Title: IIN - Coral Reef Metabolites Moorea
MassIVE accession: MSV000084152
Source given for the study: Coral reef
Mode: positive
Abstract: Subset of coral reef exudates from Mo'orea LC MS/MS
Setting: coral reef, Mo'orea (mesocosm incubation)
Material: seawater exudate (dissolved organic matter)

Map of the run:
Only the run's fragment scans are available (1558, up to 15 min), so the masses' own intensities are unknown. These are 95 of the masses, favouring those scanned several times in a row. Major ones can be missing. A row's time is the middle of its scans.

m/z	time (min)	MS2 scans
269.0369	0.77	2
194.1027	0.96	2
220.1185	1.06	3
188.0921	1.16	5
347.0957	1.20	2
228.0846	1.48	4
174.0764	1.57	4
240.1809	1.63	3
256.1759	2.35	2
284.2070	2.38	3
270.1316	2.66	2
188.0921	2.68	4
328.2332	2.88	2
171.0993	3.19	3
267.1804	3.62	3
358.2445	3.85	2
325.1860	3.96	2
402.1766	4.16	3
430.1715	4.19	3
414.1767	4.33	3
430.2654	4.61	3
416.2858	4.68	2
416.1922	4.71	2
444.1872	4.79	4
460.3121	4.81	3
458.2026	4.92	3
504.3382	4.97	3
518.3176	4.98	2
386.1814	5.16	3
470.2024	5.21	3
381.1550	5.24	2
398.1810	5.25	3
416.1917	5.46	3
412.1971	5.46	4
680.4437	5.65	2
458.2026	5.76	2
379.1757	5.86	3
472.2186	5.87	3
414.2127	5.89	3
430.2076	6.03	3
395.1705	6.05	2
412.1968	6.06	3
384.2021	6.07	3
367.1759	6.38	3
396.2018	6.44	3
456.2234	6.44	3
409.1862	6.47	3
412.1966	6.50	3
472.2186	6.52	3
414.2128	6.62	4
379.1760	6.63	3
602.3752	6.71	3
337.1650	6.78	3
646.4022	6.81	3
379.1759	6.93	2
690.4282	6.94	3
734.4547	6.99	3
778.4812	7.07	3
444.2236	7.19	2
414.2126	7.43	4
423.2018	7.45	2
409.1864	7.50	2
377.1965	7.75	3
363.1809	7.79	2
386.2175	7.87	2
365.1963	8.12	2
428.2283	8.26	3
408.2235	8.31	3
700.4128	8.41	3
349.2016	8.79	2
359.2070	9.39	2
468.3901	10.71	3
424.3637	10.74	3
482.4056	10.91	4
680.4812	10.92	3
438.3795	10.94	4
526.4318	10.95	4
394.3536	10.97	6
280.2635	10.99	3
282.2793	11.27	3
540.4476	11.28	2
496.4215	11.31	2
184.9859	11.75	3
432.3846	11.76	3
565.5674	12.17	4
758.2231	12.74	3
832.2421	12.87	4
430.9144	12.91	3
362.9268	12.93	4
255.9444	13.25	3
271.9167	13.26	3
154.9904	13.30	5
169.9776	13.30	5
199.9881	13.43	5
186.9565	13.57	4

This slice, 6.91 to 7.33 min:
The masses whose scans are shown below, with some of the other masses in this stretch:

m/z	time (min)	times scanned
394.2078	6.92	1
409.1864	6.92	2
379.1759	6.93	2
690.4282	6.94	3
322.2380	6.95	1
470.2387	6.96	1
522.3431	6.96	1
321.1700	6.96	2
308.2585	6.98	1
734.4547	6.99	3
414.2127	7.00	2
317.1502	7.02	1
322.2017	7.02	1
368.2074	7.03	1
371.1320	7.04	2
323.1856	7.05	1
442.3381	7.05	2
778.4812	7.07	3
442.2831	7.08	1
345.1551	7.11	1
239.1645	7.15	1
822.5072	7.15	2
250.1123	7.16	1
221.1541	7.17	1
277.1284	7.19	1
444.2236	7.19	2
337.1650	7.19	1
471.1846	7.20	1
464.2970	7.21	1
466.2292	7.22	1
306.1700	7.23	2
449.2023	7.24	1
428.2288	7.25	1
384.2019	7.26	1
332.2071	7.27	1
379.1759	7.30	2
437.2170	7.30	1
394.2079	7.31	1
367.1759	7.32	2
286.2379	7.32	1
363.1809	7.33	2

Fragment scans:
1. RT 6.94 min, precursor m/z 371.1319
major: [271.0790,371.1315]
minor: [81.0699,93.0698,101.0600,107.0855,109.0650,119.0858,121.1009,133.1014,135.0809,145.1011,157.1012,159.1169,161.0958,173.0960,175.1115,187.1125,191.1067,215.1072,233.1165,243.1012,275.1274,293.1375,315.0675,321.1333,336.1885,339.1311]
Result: Ion C15H24NaO9+, likely [M+Na]+ of C15H24O9; structure open. A better scan would help confirm this. Estimated probability 0.91.
Peak assignments:
81.0699 = C6H9+
93.0698 = C7H9+
101.0600 = C5H9O2+
107.0855 = C8H11+
109.0650 = C7H9O+
119.0858 = C9H11+
121.1009 = C9H13+
133.1014 = C10H13+
135.0809 = C9H11O+
145.1011 = C11H13+
157.1012 = C12H13+
159.1169 = C12H15+
161.0958 = C11H13O+
173.0960 = C12H13O+
175.1115 = C12H15O+
187.1125 = C13H15O+
191.1067 = C12H15O2+
215.1072 = C14H15O2+
233.1165 = C14H17O3+
271.0790 = C10H16NaO7+
371.1315 = C15H24NaO9+ (precursor)

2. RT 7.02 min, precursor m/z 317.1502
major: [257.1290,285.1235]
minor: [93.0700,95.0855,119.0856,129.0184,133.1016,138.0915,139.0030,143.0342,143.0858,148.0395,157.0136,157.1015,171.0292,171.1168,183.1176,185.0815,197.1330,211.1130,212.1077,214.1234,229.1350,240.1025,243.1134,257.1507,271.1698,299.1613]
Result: Ion C17H21N2O4+, likely [M+H]+ of C17H20N2O4; structure open. Estimated probability 0.90.
Peak assignments:
129.0184 = C5H5O4+
143.0342 = C6H7O4+
185.0815 = C9H13O4+
212.1077 = C14H14NO+
243.1134 = C14H15N2O2+ loss of C3H6O2
257.1290 = C15H17N2O2+ loss of C2H4O2
285.1235 = C16H17N2O3+ loss of CH4O

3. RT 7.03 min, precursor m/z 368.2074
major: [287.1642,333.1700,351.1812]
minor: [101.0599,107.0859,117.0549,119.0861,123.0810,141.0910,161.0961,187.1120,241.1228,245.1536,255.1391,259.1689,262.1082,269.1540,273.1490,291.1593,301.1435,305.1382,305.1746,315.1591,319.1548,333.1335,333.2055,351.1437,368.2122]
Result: Ion C19H30NO6+, likely [M+NH4]+ of C19H26O6; structure open. A better scan would help confirm this. Estimated probability 0.87.
Peak assignments:
101.0599 = C5H9O2+
107.0859 = C8H11+
117.0549 = C5H9O3+
119.0861 = C9H11+
123.0810 = C8H11O+
141.0910 = C8H13O2+
161.0961 = C11H13O+
187.1120 = C13H15O+
241.1228 = C16H17O2+
245.1536 = C16H21O2+
255.1391 = C17H19O2+
259.1689 = C17H23O2+
269.1540 = C18H21O2+
273.1490 = C17H21O3+
287.1642 = C18H23O3+
291.1593 = C17H23O4+ loss of C2H7NO2
301.1435 = C18H21O4+
305.1382 = C17H21O5+
305.1746 = C18H25O4+ loss of CH5NO2
315.1591 = C19H23O4+ loss of 2 H2O + NH3
319.1548 = C18H23O5+
333.1700 = C19H25O5+ loss of H2O + NH3
351.1812 = C19H27O6+ loss of NH3

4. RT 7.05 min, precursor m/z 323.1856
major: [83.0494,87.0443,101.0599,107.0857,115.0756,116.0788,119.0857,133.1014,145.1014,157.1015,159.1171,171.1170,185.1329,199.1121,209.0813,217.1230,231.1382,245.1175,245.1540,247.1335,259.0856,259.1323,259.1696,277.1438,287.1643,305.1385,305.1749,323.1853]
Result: Ion C18H27O5+, likely [M+H]+ of C18H26O5; structure open. Estimated probability 0.83.
Peak assignments:
83.0494 = C5H7O+
87.0443 = C4H7O2+
101.0599 = C5H9O2+
107.0857 = C8H11+
115.0756 = C6H11O2+
119.0857 = C9H11+
133.1014 = C10H13+
145.1014 = C11H13+
157.1015 = C12H13+
159.1171 = C12H15+
171.1170 = C13H15+
185.1329 = C14H17+
209.0813 = C11H13O4+
217.1230 = C14H17O2+
231.1382 = C15H19O2+ loss of C3H8O3
245.1175 = C15H17O3+
245.1540 = C16H21O2+ loss of C2H6O3
247.1335 = C15H19O3+ loss of C3H8O2
259.1323 = C16H19O3+
259.1696 = C17H23O2+ loss of CH2O2 + H2O
277.1438 = C16H21O4+ loss of C2H6O
287.1643 = C18H23O3+ loss of 2 H2O
305.1749 = C18H25O4+ loss of H2O
323.1853 = C18H27O5+ (precursor)

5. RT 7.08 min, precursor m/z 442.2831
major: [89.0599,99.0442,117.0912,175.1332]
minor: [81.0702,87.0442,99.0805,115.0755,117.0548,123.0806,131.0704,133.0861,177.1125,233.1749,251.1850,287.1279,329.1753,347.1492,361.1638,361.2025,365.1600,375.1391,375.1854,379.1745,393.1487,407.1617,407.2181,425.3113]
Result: Small ions: 133.0861 C6H13O3+, 131.0704 C6H11O3+, 117.0912 C6H13O2+, 117.0548 C5H9O3+, 115.0755 C6H11O2+, 99.0805 C6H11O+, 99.0442 C5H7O2+, 89.0599 C4H9O2+, 87.0442 C4H7O2+, 81.0702 C6H9+. Often a marker: 133.0861 (polyethylene glycol unit), 89.0599 (polyethylene glycol unit); isomers are possible.

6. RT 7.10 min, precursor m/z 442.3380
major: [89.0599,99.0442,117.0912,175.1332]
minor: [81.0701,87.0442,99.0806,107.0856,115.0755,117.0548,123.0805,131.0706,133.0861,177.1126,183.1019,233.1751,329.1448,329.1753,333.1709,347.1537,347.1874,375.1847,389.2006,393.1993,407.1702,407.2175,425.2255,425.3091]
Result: Tentatively PPG (7), CC(O)COC(C)COC(C)COC(C)COC(C)COC(C)COC(C)CO or a related isomer (C21H44O8, [M+NH4]+). Estimated probability 0.56.
Possible structures for C21H44O8 [M+NH4]+ (probability):
8% PPG (7), CC(O)COC(C)COC(C)COC(C)COC(C)COC(C)COC(C)CO
3% OCCCOCCCOCCCOCCCOCCCOCCCOCCCO
89% other
Peak assignments:
81.0701 = C6H9+
87.0442 = C4H7O2+
89.0599 = C4H9O2+
99.0442 = C5H7O2+
99.0806 = C6H11O+
107.0856 = C8H11+
115.0755 = C6H11O2+
117.0548 = C5H9O3+
117.0912 = C6H13O2+
123.0805 = C8H11O+
131.0706 = C6H11O3+
133.0861 = C6H13O3+
175.1332 = C9H19O3+
177.1126 = C8H17O4+
183.1019 = C10H15O3+
233.1751 = C12H25O4+

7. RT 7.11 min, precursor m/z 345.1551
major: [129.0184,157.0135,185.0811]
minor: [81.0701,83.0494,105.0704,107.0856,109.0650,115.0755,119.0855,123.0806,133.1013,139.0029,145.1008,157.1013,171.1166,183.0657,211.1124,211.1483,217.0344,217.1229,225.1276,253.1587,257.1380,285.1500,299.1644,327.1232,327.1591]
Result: Ion formula probably C16H25O8+. Estimated probability 0.84.
Peak assignments:
81.0701 = C6H9+
105.0704 = C8H9+
107.0856 = C8H11+
109.0650 = C7H9O+
119.0855 = C9H11+
123.0806 = C8H11O+
129.0184 = C5H5O4+
133.1013 = C10H13+
145.1008 = C11H13+
157.0135 = C6H5O5+
157.1013 = C12H13+
171.1166 = C13H15+
183.0657 = C9H11O4+
185.0811 = C9H13O4+
211.1124 = C15H15O+
217.0344 = C8H9O7+

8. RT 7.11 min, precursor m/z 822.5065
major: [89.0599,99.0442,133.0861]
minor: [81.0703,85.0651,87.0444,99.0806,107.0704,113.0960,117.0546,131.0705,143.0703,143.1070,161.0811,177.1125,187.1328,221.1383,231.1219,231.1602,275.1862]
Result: Ion C37H76NO18+, likely [M+NH4]+ of C37H72O18; structure open. Estimated probability 0.90.
Peak assignments:
81.0703 = C6H9+
87.0444 = C4H7O2+
89.0599 = C4H9O2+
99.0442 = C5H7O2+
99.0806 = C6H11O+
117.0546 = C5H9O3+
133.0861 = C6H13O3+
143.1070 = C8H15O2+
177.1125 = C8H17O4+
187.1328 = C10H19O3+

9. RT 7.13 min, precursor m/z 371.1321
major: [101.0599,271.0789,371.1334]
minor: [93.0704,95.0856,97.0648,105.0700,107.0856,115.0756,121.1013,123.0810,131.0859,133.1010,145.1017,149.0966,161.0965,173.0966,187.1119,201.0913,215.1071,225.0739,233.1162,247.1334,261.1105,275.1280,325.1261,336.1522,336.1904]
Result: Ion C15H24NaO9+, likely [M+Na]+ of C15H24O9; structure open. A better scan would help confirm this. Estimated probability 0.80.
Peak assignments:
93.0704 = C7H9+
95.0856 = C7H11+
97.0648 = C6H9O+
101.0599 = C5H9O2+
105.0700 = C8H9+
107.0856 = C8H11+
115.0756 = C6H11O2+
121.1013 = C9H13+
123.0810 = C8H11O+
131.0859 = C10H11+
133.1010 = C10H13+
145.1017 = C11H13+
149.0966 = C10H13O+
161.0965 = C11H13O+
173.0966 = C12H13O+
187.1119 = C13H15O+
201.0913 = C13H13O2+
215.1071 = C14H15O2+
225.0739 = C9H14NaO5+
261.1105 = C13H18NaO4+
271.0789 = C10H16NaO7+
325.1261 = C14H22NaO7+ loss of CH2O2
371.1334 = C15H24NaO9+ (precursor)

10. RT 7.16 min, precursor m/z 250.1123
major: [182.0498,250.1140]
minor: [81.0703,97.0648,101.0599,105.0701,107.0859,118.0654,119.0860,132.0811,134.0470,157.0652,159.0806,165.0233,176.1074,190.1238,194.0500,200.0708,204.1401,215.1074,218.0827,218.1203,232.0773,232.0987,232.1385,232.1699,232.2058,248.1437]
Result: Tentatively N-(3-methylbut-2-enyl)-2-methylsulfanyl-7H-purin-6-amine, CSc1nc(NCC=C(C)C)c2[nH]cnc2n1 (C11H15N5S, [M+H]+). A better scan would help confirm this. Estimated probability 0.56.
Possible structures for C11H15N5S [M+H]+ (probability):
56% N-(3-methylbut-2-enyl)-2-methylsulfanyl-7H-purin-6-amine, CSc1nc(NCC=C(C)C)c2[nH]cnc2n1
44% other
Peak assignments:
118.0654 = C8H8N+
182.0498 = C6H8N5S+ loss of C5H8
194.0500 = C7H8N5S+ loss of C4H8
232.0773 = C11H12N4S+•
250.1140 = C11H16N5S+ (precursor)

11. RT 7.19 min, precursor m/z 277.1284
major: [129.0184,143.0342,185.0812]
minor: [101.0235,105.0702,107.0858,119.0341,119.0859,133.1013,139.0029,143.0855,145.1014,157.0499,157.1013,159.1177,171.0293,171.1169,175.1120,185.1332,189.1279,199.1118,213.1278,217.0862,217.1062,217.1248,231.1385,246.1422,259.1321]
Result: Tentatively CCCCOC(=O)CC(O)(CC(=O)OC)C(=O)OC or a related isomer (C12H20O7, [M+H]+). Estimated probability 0.52.
Possible structures for C12H20O7 [M+H]+ (probability):
27% CCCCOC(=O)CC(O)(CC(=O)OC)C(=O)OC
73% other
Peak assignments:
101.0235 = C4H5O3+
119.0341 = C4H7O4+
129.0184 = C5H5O4+
143.0342 = C6H7O4+
185.0812 = C9H13O4+ loss of C3H8O3

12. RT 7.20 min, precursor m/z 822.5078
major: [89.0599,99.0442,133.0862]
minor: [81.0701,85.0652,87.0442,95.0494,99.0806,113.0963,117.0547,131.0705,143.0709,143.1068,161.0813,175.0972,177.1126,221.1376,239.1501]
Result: Ion C37H76NO18+, likely [M+NH4]+ of C37H72O18; structure open. Estimated probability 0.90.
Peak assignments:
87.0442 = C4H7O2+
89.0599 = C4H9O2+
99.0442 = C5H7O2+
99.0806 = C6H11O+
117.0547 = C5H9O3+
133.0862 = C6H13O3+
177.1126 = C8H17O4+

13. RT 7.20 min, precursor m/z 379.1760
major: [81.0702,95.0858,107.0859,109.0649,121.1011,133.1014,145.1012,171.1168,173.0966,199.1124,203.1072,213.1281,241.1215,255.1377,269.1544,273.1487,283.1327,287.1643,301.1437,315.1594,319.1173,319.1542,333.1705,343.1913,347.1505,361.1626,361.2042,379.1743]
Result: Ion C20H27O7+, likely [M+H]+ of C20H26O7; structure open. Estimated probability 0.88.
Peak assignments:
81.0702 = C6H9+
95.0858 = C7H11+
107.0859 = C8H11+
109.0649 = C7H9O+
121.1011 = C9H13+
133.1014 = C10H13+
145.1012 = C11H13+
171.1168 = C13H15+
173.0966 = C12H13O+
199.1124 = C14H15O+
203.1072 = C13H15O2+
213.1281 = C15H17O+
255.1377 = C17H19O2+
269.1544 = C18H21O2+
273.1487 = C17H21O3+
283.1327 = C18H19O3+
287.1643 = C18H23O3+ loss of C2H4O4
301.1437 = C18H21O4+ loss of C2H6O3
315.1594 = C19H23O4+ loss of CH2O2 + H2O
319.1173 = C17H19O6+ loss of C3H8O
319.1542 = C18H23O5+ loss of C2H4O2
333.1705 = C19H25O5+ loss of CH2O2
347.1505 = C19H23O6+ loss of CH4O
379.1743 = C20H27O7+ (precursor)

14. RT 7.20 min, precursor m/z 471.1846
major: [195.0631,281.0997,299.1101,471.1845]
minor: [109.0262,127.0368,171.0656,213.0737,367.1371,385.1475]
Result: [M+Na]+ of C20H32O11, probably CC(O)CC(=O)OC(C)CC(=O)OC(C)CC(=O)OC(C)CC(=O)OC(C)CC(=O)O. Estimated probability 0.78.
Possible structures for C20H32O11 [M+Na]+ (probability):
78% CC(O)CC(=O)OC(C)CC(=O)OC(C)CC(=O)OC(C)CC(=O)OC(C)CC(=O)O
22% other
Peak assignments:
195.0631 = C8H12NaO4+
213.0737 = C8H14NaO5+
281.0997 = C12H18NaO6+
299.1101 = C12H20NaO7+
367.1371 = C16H24NaO8+
385.1475 = C16H26NaO9+ loss of C4H6O2
471.1845 = C20H32NaO11+ (precursor)

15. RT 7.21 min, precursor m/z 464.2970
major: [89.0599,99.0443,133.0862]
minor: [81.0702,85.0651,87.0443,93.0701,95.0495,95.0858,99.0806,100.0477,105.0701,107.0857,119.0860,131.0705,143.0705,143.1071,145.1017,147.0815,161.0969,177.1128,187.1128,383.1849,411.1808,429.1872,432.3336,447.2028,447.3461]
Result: Small ions: 133.0862 C6H13O3+, 99.0806 C6H11O+, 99.0443 C5H7O2+, 89.0599 C4H9O2+, 87.0443 C4H7O2+, 81.0702 C6H9+. Often a marker: 133.0862 (polyethylene glycol unit), 89.0599 (polyethylene glycol unit); isomers are possible. Tentative formulas, best first: C21H42N3O8+, score 0.16.

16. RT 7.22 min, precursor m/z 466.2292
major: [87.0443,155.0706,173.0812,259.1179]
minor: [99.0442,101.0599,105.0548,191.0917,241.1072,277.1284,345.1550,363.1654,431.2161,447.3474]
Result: Comes out with scan 14, and together they fit one molecule, C20H32O11, as [M+Na]+ there and [M+NH4]+ here. [M+NH4]+ of C20H32O11, probably CC(O)CC(=O)OC(C)CC(=O)OC(C)CC(=O)OC(C)CC(=O)OC(C)CC(=O)O. Estimated probability 0.74. Likely class: Carboxylic acids and derivatives.
Possible structures for C20H32O11 [M+NH4]+ (probability):
74% CC(O)CC(=O)OC(C)CC(=O)OC(C)CC(=O)OC(C)CC(=O)OC(C)CC(=O)O
26% other
Peak assignments:
87.0443 = C4H7O2+
105.0548 = C4H9O3+
155.0706 = C8H11O3+
173.0812 = C8H13O4+
191.0917 = C8H15O5+
241.1072 = C12H17O5+
259.1179 = C12H19O6+
277.1284 = C12H21O7+
345.1550 = C16H25O8+
363.1654 = C16H27O9+

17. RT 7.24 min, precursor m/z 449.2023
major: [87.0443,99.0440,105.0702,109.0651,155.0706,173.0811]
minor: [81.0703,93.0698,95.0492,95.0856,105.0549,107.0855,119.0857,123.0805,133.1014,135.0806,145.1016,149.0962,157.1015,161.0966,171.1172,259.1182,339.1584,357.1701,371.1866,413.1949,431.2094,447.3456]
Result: Elutes with scan 14, and the two masses fit one molecule, C20H32O11, as [M+Na]+ there and [M+H]+ here. Tentatively CC(O)CC(=O)OC(C)CC(=O)OC(C)CC(=O)OC(C)CC(=O)OC(C)CC(=O)O or a related isomer (C20H32O11, [M+H]+). Estimated probability 0.50. Likely class: Carboxylic acids and derivatives.
Possible structures for C20H32O11 [M+H]+ (probability):
29% CC(O)CC(=O)OC(C)CC(=O)OC(C)CC(=O)OC(C)CC(=O)OC(C)CC(=O)O
71% other
Peak assignments:
81.0703 = C6H9+
87.0443 = C4H7O2+
93.0698 = C7H9+
95.0492 = C6H7O+
95.0856 = C7H11+
99.0440 = C5H7O2+
105.0549 = C4H9O3+
105.0702 = C8H9+
107.0855 = C8H11+
109.0651 = C7H9O+
119.0857 = C9H11+
123.0805 = C8H11O+
133.1014 = C10H13+
135.0806 = C9H11O+
145.1016 = C11H13+
149.0962 = C10H13O+
155.0706 = C8H11O3+
157.1015 = C12H13+
161.0966 = C11H13O+
171.1172 = C13H15+
173.0811 = C8H13O4+
259.1182 = C12H19O6+

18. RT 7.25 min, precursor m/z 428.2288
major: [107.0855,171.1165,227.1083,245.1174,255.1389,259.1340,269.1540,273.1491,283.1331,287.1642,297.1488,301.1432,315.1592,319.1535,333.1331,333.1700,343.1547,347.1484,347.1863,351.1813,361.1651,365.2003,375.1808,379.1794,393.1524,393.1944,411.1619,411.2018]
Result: Ion C21H34NO8+, likely [M+NH4]+ of C21H30O8; structure open. Estimated probability 0.93.
Peak assignments:
107.0855 = C8H11+
171.1165 = C13H15+
269.1540 = C18H21O2+
283.1331 = C18H19O3+
287.1642 = C18H23O3+
297.1488 = C19H21O3+
301.1432 = C18H21O4+
315.1592 = C19H23O4+
319.1535 = C18H23O5+
333.1331 = C18H21O6+
333.1700 = C19H25O5+
343.1547 = C20H23O5+
347.1484 = C19H23O6+
347.1863 = C20H27O5+
351.1813 = C19H27O6+ loss of C2H7NO2
361.1651 = C20H25O6+
375.1808 = C21H27O6+ loss of 2 H2O + NH3
411.2018 = C21H31O8+ loss of NH3

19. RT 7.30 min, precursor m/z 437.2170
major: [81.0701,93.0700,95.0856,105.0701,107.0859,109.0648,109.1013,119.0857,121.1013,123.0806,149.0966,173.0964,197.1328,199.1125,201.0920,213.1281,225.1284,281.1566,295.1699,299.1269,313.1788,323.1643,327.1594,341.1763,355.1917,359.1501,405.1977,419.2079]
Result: Ion formula probably C23H33O8+. Estimated probability 0.57.
Peak assignments:
81.0701 = C6H9+
93.0700 = C7H9+
95.0856 = C7H11+
105.0701 = C8H9+
107.0859 = C8H11+
109.0648 = C7H9O+
109.1013 = C8H13+
119.0857 = C9H11+
121.1013 = C9H13+
123.0806 = C8H11O+
149.0966 = C10H13O+
173.0964 = C12H13O+
197.1328 = C15H17+
199.1125 = C14H15O+
201.0920 = C13H13O2+
213.1281 = C15H17O+
225.1284 = C16H17O+
295.1699 = C20H23O2+
323.1643 = C21H23O3+
327.1594 = C20H23O4+
341.1763 = C21H25O4+
355.1917 = C22H27O4+
359.1501 = C20H23O6+
419.2079 = C23H31O7+ loss of H2O

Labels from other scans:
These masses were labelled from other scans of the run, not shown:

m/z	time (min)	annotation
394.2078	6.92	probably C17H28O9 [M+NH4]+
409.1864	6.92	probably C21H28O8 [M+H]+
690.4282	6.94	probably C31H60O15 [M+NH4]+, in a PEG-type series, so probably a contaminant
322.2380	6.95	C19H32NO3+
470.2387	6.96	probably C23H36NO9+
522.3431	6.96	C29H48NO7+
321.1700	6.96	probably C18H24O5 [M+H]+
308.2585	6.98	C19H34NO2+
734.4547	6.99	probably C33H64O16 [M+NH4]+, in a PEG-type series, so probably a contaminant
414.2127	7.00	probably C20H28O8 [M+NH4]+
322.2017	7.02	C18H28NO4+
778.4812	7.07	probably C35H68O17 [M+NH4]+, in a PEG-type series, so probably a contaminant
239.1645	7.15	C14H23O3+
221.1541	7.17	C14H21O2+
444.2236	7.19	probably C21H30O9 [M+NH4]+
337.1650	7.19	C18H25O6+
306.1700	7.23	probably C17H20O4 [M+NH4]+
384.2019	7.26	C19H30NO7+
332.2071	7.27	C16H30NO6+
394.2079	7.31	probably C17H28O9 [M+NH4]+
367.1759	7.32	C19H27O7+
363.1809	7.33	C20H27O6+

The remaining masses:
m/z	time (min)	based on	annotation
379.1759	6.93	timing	probably [M+H-H2O]+ of the molecule that gives 414.2127 (C20H28O8)
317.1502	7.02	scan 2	probably C17H20N2O4 [M+H]+
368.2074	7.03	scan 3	probably C19H26O6 [M+NH4]+
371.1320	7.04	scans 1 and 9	probably C15H24O9 [M+Na]+
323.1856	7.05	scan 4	probably C18H26O5 [M+H]+
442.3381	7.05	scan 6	tentatively PPG (7) or an isomer, C21H44O8 [M+NH4]+, usually a lab contaminant
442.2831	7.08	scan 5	unknown
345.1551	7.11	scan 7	tentatively C16H25O8+
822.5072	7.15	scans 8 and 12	probably C37H72O18 [M+NH4]+, in a PEG-type series, so probably a contaminant
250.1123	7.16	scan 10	tentatively N-(3-methylbut-2-enyl)-2-methylsulfanyl-7H-purin-6-amine, C11H15N5S [M+H]+
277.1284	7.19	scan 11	tentatively CCCCOC(=O)CC(O)(CC(=O)OC)C(=O)OC or an isomer, C12H20O7 [M+H]+, usually a lab contaminant
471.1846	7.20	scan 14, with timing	probably [M+Na]+ of the molecule that gives 466.2292 (C20H32O11)
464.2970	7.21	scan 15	unknown
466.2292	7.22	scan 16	likely CC(O)CC(=O)OC(C)CC(=O)OC(C)CC(=O)OC(C)CC(=O)OC(C)CC(=O)O, C20H32O11 [M+NH4]+
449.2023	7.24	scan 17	tentatively CC(O)CC(=O)OC(C)CC(=O)OC(C)CC(=O)OC(C)CC(=O)OC(C)CC(=O)O or an isomer, C20H32O11 [M+H]+
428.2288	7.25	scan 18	probably C21H30O8 [M+NH4]+
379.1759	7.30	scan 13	probably C20H26O7 [M+H]+
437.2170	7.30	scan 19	tentatively C23H33O8+
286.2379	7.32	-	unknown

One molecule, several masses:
- At 7.00 min, 2 masses probably come from one molecule, C20H28O8: 414.2127 [M+NH4]+ and 379.1759 [M+H-H2O]+.
- At 7.22 min, 2 masses probably come from one molecule, likely CC(O)CC(=O)OC(C)CC(=O)OC(C)CC(=O)OC(C)CC(=O)OC(C)CC(=O)O (C20H32O11): 466.2292 [M+NH4]+ and 471.1846 [M+Na]+.